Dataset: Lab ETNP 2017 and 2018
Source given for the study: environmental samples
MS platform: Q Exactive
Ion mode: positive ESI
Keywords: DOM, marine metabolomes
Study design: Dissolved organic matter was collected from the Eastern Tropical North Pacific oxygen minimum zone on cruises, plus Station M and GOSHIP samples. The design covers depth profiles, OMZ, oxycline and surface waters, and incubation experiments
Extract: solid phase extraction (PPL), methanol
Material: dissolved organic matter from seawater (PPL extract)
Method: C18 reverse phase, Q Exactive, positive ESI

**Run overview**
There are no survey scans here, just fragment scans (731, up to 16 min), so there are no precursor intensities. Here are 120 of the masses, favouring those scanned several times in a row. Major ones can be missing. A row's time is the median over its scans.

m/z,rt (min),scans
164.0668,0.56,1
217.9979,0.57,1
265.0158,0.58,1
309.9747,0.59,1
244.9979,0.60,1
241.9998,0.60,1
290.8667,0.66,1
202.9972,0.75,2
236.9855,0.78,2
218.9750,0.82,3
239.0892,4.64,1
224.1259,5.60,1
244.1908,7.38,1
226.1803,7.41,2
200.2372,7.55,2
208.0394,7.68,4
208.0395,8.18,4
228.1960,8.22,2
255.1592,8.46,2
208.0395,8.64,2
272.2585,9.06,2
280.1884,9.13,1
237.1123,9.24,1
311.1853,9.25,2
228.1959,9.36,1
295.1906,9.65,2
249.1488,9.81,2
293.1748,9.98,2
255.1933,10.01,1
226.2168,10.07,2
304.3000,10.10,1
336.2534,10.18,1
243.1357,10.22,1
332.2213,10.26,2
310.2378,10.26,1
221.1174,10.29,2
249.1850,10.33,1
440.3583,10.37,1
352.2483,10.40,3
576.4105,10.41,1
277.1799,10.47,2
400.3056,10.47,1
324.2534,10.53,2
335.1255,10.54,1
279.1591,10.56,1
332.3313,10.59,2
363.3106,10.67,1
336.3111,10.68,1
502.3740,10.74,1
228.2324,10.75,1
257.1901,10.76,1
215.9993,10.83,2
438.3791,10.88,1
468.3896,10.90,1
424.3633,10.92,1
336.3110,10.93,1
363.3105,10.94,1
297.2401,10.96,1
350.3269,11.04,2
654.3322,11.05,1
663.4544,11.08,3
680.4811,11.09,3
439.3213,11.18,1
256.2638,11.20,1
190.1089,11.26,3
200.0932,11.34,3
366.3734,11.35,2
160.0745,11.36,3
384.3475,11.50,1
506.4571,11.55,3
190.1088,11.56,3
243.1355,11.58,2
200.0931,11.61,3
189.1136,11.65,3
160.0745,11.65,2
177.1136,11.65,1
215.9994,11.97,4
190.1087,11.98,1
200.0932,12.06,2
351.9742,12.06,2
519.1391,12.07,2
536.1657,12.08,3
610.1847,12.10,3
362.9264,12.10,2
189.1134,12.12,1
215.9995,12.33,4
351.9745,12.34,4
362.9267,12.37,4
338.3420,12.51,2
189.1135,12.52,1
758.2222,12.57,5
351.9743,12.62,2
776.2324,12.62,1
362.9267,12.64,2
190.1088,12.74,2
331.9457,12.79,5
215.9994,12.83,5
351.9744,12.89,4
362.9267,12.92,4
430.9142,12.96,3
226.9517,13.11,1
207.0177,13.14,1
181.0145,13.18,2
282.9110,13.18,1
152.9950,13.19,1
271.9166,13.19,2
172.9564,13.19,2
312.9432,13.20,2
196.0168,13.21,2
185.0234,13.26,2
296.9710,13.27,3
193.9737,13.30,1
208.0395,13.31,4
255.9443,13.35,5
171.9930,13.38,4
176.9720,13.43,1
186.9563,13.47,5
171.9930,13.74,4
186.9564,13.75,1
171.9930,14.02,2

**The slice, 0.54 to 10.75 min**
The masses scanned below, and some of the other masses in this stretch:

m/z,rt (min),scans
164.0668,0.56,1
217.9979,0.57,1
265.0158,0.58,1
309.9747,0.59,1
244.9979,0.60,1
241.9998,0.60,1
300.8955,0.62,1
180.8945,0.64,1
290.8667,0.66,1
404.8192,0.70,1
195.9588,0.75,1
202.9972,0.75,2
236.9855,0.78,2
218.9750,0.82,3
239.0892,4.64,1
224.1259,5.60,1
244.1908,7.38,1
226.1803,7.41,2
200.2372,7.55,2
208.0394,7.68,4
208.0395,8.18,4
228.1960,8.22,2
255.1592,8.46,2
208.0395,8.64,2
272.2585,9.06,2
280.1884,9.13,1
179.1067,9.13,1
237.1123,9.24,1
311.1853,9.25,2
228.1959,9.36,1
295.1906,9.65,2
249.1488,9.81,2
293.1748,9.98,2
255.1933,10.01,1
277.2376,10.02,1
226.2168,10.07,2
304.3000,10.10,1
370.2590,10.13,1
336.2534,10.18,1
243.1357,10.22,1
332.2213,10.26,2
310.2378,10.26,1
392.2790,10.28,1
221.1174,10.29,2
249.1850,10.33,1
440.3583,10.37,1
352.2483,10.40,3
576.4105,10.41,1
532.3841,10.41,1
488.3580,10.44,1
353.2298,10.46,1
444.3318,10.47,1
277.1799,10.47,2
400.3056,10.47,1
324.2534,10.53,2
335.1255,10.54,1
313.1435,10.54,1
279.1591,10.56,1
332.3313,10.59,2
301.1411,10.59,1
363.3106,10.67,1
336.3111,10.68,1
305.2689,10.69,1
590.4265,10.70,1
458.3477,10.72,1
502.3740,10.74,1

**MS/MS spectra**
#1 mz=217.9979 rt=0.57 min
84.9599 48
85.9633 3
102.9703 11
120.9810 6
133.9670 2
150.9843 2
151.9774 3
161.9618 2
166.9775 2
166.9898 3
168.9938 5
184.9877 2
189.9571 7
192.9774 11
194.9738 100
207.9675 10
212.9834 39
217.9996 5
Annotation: Reads as inorganic or metal-containing ion. Estimated probability 0.80.

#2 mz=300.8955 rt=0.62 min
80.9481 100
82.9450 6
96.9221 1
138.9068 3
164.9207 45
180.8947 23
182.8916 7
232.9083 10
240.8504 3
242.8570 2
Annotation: Reads as inorganic or metal-containing ion. Estimated probability 0.80.

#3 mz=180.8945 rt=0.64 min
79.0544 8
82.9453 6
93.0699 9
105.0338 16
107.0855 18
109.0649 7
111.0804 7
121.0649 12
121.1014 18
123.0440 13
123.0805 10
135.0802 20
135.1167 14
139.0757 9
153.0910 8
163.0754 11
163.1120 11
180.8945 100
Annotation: Not annotated.

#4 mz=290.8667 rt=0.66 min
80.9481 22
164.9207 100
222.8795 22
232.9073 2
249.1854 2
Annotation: Reads as inorganic or metal-containing ion. Estimated probability 0.80.

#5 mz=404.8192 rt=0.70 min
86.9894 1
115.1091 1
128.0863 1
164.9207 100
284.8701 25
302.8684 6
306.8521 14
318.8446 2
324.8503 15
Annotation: Reads as inorganic or metal-containing ion. Estimated probability 0.80.

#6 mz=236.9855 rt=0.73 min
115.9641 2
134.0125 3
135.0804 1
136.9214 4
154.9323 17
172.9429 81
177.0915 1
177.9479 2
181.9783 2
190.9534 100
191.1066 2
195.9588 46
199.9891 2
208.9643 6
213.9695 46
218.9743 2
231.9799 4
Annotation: Reads as inorganic or metal-containing ion. Estimated probability 0.80.

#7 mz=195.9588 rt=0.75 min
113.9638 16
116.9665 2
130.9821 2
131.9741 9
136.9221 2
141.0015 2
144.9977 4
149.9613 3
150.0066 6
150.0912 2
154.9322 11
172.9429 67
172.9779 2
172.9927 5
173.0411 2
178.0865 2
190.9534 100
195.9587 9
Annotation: Reads as inorganic or metal-containing ion. Estimated probability 0.80.

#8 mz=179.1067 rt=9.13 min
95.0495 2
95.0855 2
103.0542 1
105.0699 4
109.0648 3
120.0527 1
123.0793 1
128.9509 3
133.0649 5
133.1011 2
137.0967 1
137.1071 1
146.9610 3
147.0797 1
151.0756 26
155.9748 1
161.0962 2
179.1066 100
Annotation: Ion C11H15O2+, likely [M+H]+ of C11H14O2; structure open. Estimated probability 0.89.
Peaks: 179.1066 = C11H15O2+ precursor; 161.0962 = C11H13O+ loss of H2O; 151.0756 = C9H11O2+ loss of C2H4; 147.0797 = C10H11O+ loss of CH4O; 137.0967 = C9H13O+ loss of C2H2O; 133.1011 = C10H13+ loss of CH2O2; 133.0649 = C9H9O+ loss of C2H6O; 109.0648 = C7H9O+ loss of C4H6O; 105.0699 = C8H9+ loss of C3H6O2; 103.0542 = C8H7+ loss of C3H8O2; 95.0855 = C7H11+ loss of C4H4O2; 95.0495 = C6H7O+ loss of C5H8O

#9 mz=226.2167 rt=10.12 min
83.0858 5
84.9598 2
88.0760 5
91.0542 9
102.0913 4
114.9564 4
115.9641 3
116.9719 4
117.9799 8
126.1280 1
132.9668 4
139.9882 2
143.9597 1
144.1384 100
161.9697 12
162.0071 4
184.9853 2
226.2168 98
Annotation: Ion C14H28NO+, likely [M+H]+ of C14H27NO; structure open. Estimated probability 0.82.
Chance of each structure for C14H27NO [M+H]+: N-cyclohexyloctanamide, CCCCCCCC(=O)NC1CCCCC1 (9%); N-cyclohexyl-N-methylheptanamide, CCCCCCC(=O)N(C)C1CCCCC1 (4%); other (87%)
Peaks: 226.2168 = C14H28NO+ precursor; 144.1384 = C8H18NO+ loss of C6H10; 91.0542 = C7H7+; 88.0760 = C4H10NO+; 83.0858 = C6H11+

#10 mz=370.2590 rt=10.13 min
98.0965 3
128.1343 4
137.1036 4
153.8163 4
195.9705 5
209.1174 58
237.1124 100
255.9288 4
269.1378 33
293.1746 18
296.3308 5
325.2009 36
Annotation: Tentative composition C20H36NO5+. Estimated probability 0.60.
Peaks: 325.2009 = C18H29O5+ loss of C2H7N; 293.1746 = C17H25O4+; 269.1378 = C14H21O5+; 209.1174 = C12H17O3+

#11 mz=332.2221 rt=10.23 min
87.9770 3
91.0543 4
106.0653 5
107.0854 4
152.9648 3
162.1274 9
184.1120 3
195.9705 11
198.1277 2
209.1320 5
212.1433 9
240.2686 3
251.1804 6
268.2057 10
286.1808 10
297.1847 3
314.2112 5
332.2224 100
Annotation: Composition C20H30NO3+; not identified further. Estimated probability 0.91.
Peaks: 332.2224 = C20H30NO3+ precursor; 314.2112 = C20H28NO2+ loss of H2O; 297.1847 = C20H25O2+ loss of H2O + NH3; 286.1808 = C18H24NO2+ loss of C2H6O; 268.2057 = C19H26N+ loss of CH2O2 + H2O; 251.1804 = C19H23+; 212.1433 = C15H18N+; 198.1277 = C14H16N+; 184.1120 = C13H14N+; 162.1274 = C11H16N+; 107.0854 = C8H11+; 106.0653 = C7H8N+; 91.0543 = C7H7+

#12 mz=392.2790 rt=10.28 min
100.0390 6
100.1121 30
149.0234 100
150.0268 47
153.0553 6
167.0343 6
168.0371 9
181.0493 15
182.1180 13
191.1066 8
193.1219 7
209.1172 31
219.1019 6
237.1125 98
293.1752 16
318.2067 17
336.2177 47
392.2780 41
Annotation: Ion C23H38NO4+, likely [M+H]+ of C23H37NO4; structure open. Estimated probability 0.84.
Peaks: 392.2780 = C23H38NO4+ precursor; 336.2177 = C19H30NO4+ loss of C4H8; 318.2067 = C19H28NO3+ loss of C4H10O; 293.1752 = C17H25O4+ loss of C6H13N; 237.1125 = C13H17O4+; 219.1019 = C13H15O3+; 209.1172 = C12H17O3+; 193.1219 = C12H17O2+; 191.1066 = C12H15O2+; 182.1180 = C10H16NO2+; 181.0493 = C9H9O4+; 167.0343 = C8H7O4+; 153.0553 = C8H9O3+; 149.0234 = C8H5O3+; 100.1121 = C6H14N+; 100.0390 = C4H6NO2+

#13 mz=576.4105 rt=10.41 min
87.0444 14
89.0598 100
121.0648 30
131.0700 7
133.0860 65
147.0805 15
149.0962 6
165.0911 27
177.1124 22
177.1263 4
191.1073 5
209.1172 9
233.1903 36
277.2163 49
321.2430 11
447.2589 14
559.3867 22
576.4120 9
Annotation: [M+NH4]+ of C30H54O9; best candidate, uncertain: Anapoe-X-114, CC(C)(C)CC(C)(C)c1ccc(OCCOCCOCCOCCOCCOCCOCCOCCO)cc1. Estimated probability 0.53.
Chance of each structure for C30H54O9 [M+NH4]+: Anapoe-X-114, CC(C)(C)CC(C)(C)c1ccc(OCCOCCOCCOCCOCCOCCOCCOCCO)cc1 (53%); CCCCCCCCc1ccc(OCCOCCOCCOCCOCCOCCOCCOCCO)cc1 (11%); other (36%)
Peaks: 576.4120 = C30H58NO9+ precursor; 559.3867 = C30H55O9+ loss of NH3; 447.2589 = C22H39O9+; 277.2163 = C18H29O2+; 233.1903 = C16H25O+; 209.1172 = C12H17O3+; 191.1073 = C12H15O2+; 177.1124 = C8H17O4+; 165.0911 = C10H13O2+; 149.0962 = C10H13O+; 147.0805 = C10H11O+; 133.0860 = C6H13O3+; 131.0700 = C6H11O3+; 121.0648 = C8H9O+; 89.0598 = C4H9O2+; 87.0444 = C4H7O2+

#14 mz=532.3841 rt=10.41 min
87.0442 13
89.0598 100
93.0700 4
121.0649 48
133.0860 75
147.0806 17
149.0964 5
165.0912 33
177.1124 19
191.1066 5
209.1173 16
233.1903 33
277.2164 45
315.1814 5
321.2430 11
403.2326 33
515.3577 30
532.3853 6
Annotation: Likely CC(C)(C)CC(C)(C)c1ccc(OCCOCCOCCOCCOCCOCCOCCO)cc1 (C28H50O8, [M+NH4]+). Estimated probability 0.78. Class: Benzene and substituted derivatives.
Chance of each structure for C28H50O8 [M+NH4]+: CC(C)(C)CC(C)(C)c1ccc(OCCOCCOCCOCCOCCOCCOCCO)cc1 (78%); other (22%)
Peaks: 532.3853 = C28H54NO8+ precursor; 515.3577 = C28H51O8+ loss of NH3; 403.2326 = C20H35O8+; 315.1814 = C16H27O6+; 277.2164 = C18H29O2+; 233.1903 = C16H25O+; 209.1173 = C12H17O3+; 191.1066 = C12H15O2+; 165.0912 = C10H13O2+; 149.0964 = C10H13O+; 147.0806 = C10H11O+; 121.0649 = C8H9O+; 93.0700 = C7H9+; 87.0442 = C4H7O2+

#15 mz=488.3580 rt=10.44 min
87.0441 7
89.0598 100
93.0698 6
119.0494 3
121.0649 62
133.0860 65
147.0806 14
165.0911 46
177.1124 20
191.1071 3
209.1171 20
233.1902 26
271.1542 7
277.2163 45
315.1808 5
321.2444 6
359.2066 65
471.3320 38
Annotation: Likely CC(C)(C)CC(C)(C)c1ccc(OCCOCCOCCOCCOCCOCCO)cc1 (C26H46O7, [M+NH4]+). Estimated probability 0.78. Class: Benzene and substituted derivatives.
Chance of each structure for C26H46O7 [M+NH4]+: CC(C)(C)CC(C)(C)c1ccc(OCCOCCOCCOCCOCCOCCO)cc1 (78%); other (22%)
Peaks: 471.3320 = C26H47O7+ loss of NH3; 359.2066 = C18H31O7+; 315.1808 = C16H27O6+; 271.1542 = C14H23O5+; 233.1902 = C16H25O+; 209.1171 = C12H17O3+; 165.0911 = C10H13O2+; 147.0806 = C10H11O+; 121.0649 = C8H9O+; 93.0698 = C7H9+; 87.0441 = C4H7O2+

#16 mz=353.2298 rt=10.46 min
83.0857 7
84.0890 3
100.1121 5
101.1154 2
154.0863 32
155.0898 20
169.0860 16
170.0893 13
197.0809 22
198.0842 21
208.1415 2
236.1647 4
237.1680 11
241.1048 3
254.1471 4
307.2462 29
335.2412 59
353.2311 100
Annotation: By mass alone: 100.1121 C6H14N+, 83.0857 C6H11+.

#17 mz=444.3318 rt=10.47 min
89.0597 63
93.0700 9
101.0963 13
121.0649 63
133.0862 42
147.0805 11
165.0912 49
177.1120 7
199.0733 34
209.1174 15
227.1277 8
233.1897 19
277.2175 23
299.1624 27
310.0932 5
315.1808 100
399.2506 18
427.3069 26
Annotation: Tentatively CC(C)(C)CC(C)(C)c1ccc(OCCOCCOCCOCCOCCO)cc1 or a related isomer (C24H42O6, [M+NH4]+). Estimated probability 0.52. Class: Benzene and substituted derivatives.
Chance of each structure for C24H42O6 [M+NH4]+: CC(C)(C)CC(C)(C)c1ccc(OCCOCCOCCOCCOCCO)cc1 (35%); other (65%)
Peaks: 427.3069 = C24H43O6+ loss of NH3; 315.1808 = C16H27O6+; 233.1897 = C16H25O+; 227.1277 = C12H19O4+; 209.1174 = C12H17O3+; 165.0912 = C10H13O2+; 147.0805 = C10H11O+; 121.0649 = C8H9O+; 101.0963 = C6H13O+; 93.0700 = C7H9+

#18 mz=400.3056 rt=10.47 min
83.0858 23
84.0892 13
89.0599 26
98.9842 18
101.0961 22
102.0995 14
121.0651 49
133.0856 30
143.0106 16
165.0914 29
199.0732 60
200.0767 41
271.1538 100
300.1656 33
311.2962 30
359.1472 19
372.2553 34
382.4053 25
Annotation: Ion C22H42NO5+, likely [M+NH4]+ of C22H38O5; structure open.

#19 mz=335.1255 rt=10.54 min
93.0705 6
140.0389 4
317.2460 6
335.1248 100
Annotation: Composition C19H20NaO4+; not identified further. This ion alone may not settle the call.

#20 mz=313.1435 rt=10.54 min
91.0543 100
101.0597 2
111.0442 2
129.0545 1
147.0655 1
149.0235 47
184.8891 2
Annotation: Likely Benzyl butyl phthalate, CCCCOC(=O)c1ccccc1C(=O)OCc1ccccc1 or a close isomer (C19H20O4, [M+H]+). Estimated probability 0.88. Class: Benzene and substituted derivatives.
Peaks: 149.0235 = C8H5O3+; 91.0543 = C7H7+

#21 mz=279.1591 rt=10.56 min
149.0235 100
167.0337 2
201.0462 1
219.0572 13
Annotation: Ion C16H23O4+, likely [M+H]+ of C16H22O4; structure open. Estimated probability 0.79. Class: Benzene and substituted derivatives.
Peaks: 149.0235 = C8H5O3+

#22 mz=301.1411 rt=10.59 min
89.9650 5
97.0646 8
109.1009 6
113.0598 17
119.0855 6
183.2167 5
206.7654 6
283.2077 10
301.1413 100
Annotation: Elutes with scan 21, and together they fit one molecule, C16H22O4, as [M+H]+ there and [M+Na]+ here. The ion is then C16H22NaO4+.
Chance of each structure for C16H22O4 [M+Na]+: ethyl 3-[4-(3-ethoxy-3-oxopropyl)phenyl]propanoate, CCOC(=O)CCc1ccc(CCC(=O)OCC)cc1 (17%); CCCCCCOc1ccc(C(=O)CCC(=O)O)cc1 (4%); other (79%)
Peaks: 301.1413 = C16H22NaO4+ precursor; 119.0855 = C9H11+; 113.0598 = C6H9O2+; 109.1009 = C8H13+; 97.0646 = C6H9O+

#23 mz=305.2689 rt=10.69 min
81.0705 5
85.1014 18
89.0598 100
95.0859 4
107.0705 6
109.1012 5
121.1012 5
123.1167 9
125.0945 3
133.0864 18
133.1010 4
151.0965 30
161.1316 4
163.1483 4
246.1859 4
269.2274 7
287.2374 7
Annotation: Tentatively 2-[2-(2-undecoxyethoxy)ethoxy]ethanol, CCCCCCCCCCCOCCOCCOCCO or a related isomer (C17H36O4, [M+H]+). Estimated probability 0.70. Class: Organooxygen compounds.
Peaks: 163.1483 = C12H19+; 151.0965 = C6H15O4+; 133.1010 = C10H13+; 123.1167 = C9H15+; 121.1012 = C9H13+; 109.1012 = C8H13+; 107.0705 = C4H11O3+; 95.0859 = C7H11+; 85.1014 = C6H13+; 81.0705 = C6H9+

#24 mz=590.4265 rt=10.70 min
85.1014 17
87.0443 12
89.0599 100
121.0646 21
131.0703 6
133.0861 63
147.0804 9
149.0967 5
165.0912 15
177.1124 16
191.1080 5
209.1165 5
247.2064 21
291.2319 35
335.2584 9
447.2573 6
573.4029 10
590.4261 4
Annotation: Tentatively CCCCCCCCCc1ccc(OCCOCCOCCOCCOCCOCCOCCOCCO)cc1 or a related isomer (C31H56O9, [M+NH4]+). Estimated probability 0.52. Class: Phenol ethers.
Chance of each structure for C31H56O9 [M+NH4]+: CCCCCCCCCc1ccc(OCCOCCOCCOCCOCCOCCOCCOCCO)cc1 (30%); CCCCCCC(C)(C)c1ccc(OCCOCCOCCOCCOCCOCCOCCOCCO)cc1 (20%); other (50%)
Peaks: 590.4261 = C31H60NO9+ precursor; 291.2319 = C19H31O2+; 247.2064 = C17H27O+; 209.1165 = C12H17O3+; 165.0912 = C10H13O2+; 149.0967 = C10H13O+; 147.0804 = C10H11O+; 131.0703 = C6H11O3+; 121.0646 = C8H9O+; 87.0443 = C4H7O2+; 85.1014 = C6H13+

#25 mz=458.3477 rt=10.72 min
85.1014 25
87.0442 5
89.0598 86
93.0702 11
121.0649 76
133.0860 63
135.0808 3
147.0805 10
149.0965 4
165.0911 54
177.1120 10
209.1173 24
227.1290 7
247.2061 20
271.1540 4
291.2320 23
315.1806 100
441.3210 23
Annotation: Ion C25H48NO6+, likely [M+NH4]+ of C25H44O6; structure open. Estimated probability 1.00. Class: Benzene and substituted derivatives.
Chance of each structure for C25H44O6 [M+NH4]+: CCCCCCC(C)(C)c1ccc(OCCOCCOCCOCCOCCO)cc1 (28%); CCCCCCCCCc1ccc(OCCOCCOCCOCCOCCO)cc1 (14%); other (58%)
Peaks: 441.3210 = C25H45O6+ loss of NH3; 315.1806 = C16H27O6+; 271.1540 = C14H23O5+; 247.2061 = C17H27O+; 227.1290 = C12H19O4+; 209.1173 = C12H17O3+; 165.0911 = C10H13O2+; 147.0805 = C10H11O+; 121.0649 = C8H9O+; 93.0702 = C7H9+; 87.0442 = C4H7O2+; 85.1014 = C6H13+

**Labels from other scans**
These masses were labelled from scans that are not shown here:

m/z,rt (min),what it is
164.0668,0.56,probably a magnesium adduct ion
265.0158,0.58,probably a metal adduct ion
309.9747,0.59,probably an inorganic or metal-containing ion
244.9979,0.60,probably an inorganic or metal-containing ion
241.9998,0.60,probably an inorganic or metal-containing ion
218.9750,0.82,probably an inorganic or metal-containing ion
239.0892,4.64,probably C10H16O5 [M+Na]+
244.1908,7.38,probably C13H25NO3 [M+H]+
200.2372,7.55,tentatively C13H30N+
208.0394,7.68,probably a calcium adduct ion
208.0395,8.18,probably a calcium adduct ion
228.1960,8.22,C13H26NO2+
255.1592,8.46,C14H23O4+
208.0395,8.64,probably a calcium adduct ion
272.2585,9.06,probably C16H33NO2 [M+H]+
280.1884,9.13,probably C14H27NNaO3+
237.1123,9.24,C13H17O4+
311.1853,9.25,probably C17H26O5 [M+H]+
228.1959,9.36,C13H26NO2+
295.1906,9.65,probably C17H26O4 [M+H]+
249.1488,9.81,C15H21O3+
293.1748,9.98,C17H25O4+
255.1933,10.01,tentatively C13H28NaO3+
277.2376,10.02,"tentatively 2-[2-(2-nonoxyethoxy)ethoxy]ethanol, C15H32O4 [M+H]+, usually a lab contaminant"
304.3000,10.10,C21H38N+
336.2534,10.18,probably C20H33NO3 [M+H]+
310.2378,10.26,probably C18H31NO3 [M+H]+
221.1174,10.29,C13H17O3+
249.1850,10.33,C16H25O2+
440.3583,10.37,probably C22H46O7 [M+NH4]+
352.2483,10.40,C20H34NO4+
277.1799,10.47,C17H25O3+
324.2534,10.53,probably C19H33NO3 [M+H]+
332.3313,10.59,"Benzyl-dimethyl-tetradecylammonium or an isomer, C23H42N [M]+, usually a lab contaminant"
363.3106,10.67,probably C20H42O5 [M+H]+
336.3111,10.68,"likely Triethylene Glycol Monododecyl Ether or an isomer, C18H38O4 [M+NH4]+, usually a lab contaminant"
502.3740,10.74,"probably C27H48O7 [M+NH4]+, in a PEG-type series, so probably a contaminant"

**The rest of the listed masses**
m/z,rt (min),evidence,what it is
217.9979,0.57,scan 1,probably an inorganic or metal-containing ion
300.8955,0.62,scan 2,probably an inorganic or metal-containing ion
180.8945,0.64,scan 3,no label
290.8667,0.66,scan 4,probably an inorganic or metal-containing ion
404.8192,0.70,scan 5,probably an inorganic or metal-containing ion
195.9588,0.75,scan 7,probably an inorganic or metal-containing ion
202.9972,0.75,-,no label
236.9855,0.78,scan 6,probably an inorganic or metal-containing ion
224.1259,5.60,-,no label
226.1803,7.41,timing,probably [M+H-H2O]+ of the molecule that gives 244.1908 (C13H25NO3)
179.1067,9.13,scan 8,probably C11H14O2 [M+H]+
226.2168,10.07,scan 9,probably C14H27NO [M+H]+
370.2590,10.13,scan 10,tentatively C20H36NO5+
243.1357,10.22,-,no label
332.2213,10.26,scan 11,C20H30NO3+
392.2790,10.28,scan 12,probably C23H37NO4 [M+H]+
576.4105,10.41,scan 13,"tentatively Anapoe-X-114, C30H54O9 [M+NH4]+, usually a lab contaminant"
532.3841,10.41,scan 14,"likely CC(C)(C)CC(C)(C)c1ccc(OCCOCCOCCOCCOCCOCCOCCO)cc1, C28H50O8 [M+NH4]+, usually a lab contaminant"
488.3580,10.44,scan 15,"likely CC(C)(C)CC(C)(C)c1ccc(OCCOCCOCCOCCOCCOCCO)cc1, C26H46O7 [M+NH4]+, usually a lab contaminant"
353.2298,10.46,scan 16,no label
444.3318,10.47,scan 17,"tentatively CC(C)(C)CC(C)(C)c1ccc(OCCOCCOCCOCCOCCO)cc1 or an isomer, C24H42O6 [M+NH4]+, usually a lab contaminant"
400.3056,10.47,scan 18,"probably C22H38O5 [M+NH4]+, in a PEG-type series, so probably a contaminant"
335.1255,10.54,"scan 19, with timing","probably [M+Na]+ of the molecule that gives 313.1435 (likely Benzyl butyl phthalate or an isomer), usually a lab contaminant"
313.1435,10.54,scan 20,"likely Benzyl butyl phthalate or an isomer, C19H20O4 [M+H]+, usually a lab contaminant"
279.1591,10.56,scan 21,probably C16H22O4 [M+H]+
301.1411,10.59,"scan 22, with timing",probably [M+Na]+ of the molecule that gives 279.1591 (C16H22O4)
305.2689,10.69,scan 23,"tentatively 2-[2-(2-undecoxyethoxy)ethoxy]ethanol or an isomer, C17H36O4 [M+H]+, usually a lab contaminant"
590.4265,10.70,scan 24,"tentatively CCCCCCCCCc1ccc(OCCOCCOCCOCCOCCOCCOCCOCCO)cc1 or an isomer, C31H56O9 [M+NH4]+, usually a lab contaminant"
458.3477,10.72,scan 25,"probably C25H44O6 [M+NH4]+, in a PEG-type series, so probably a contaminant"

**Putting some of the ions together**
- At 7.38 min, 2 masses probably come from one molecule, C13H25NO3: 244.1908 [M+H]+ and 226.1803 [M+H-H2O]+.
- At 10.54 min, 2 masses probably come from one molecule, likely Benzyl butyl phthalate or an isomer (C19H20O4), usually a lab contaminant: 313.1435 [M+H]+ and 335.1255 [M+Na]+.
- At 10.56 min, 2 masses probably come from one molecule, C16H22O4: 279.1591 [M+H]+ and 301.1411 [M+Na]+.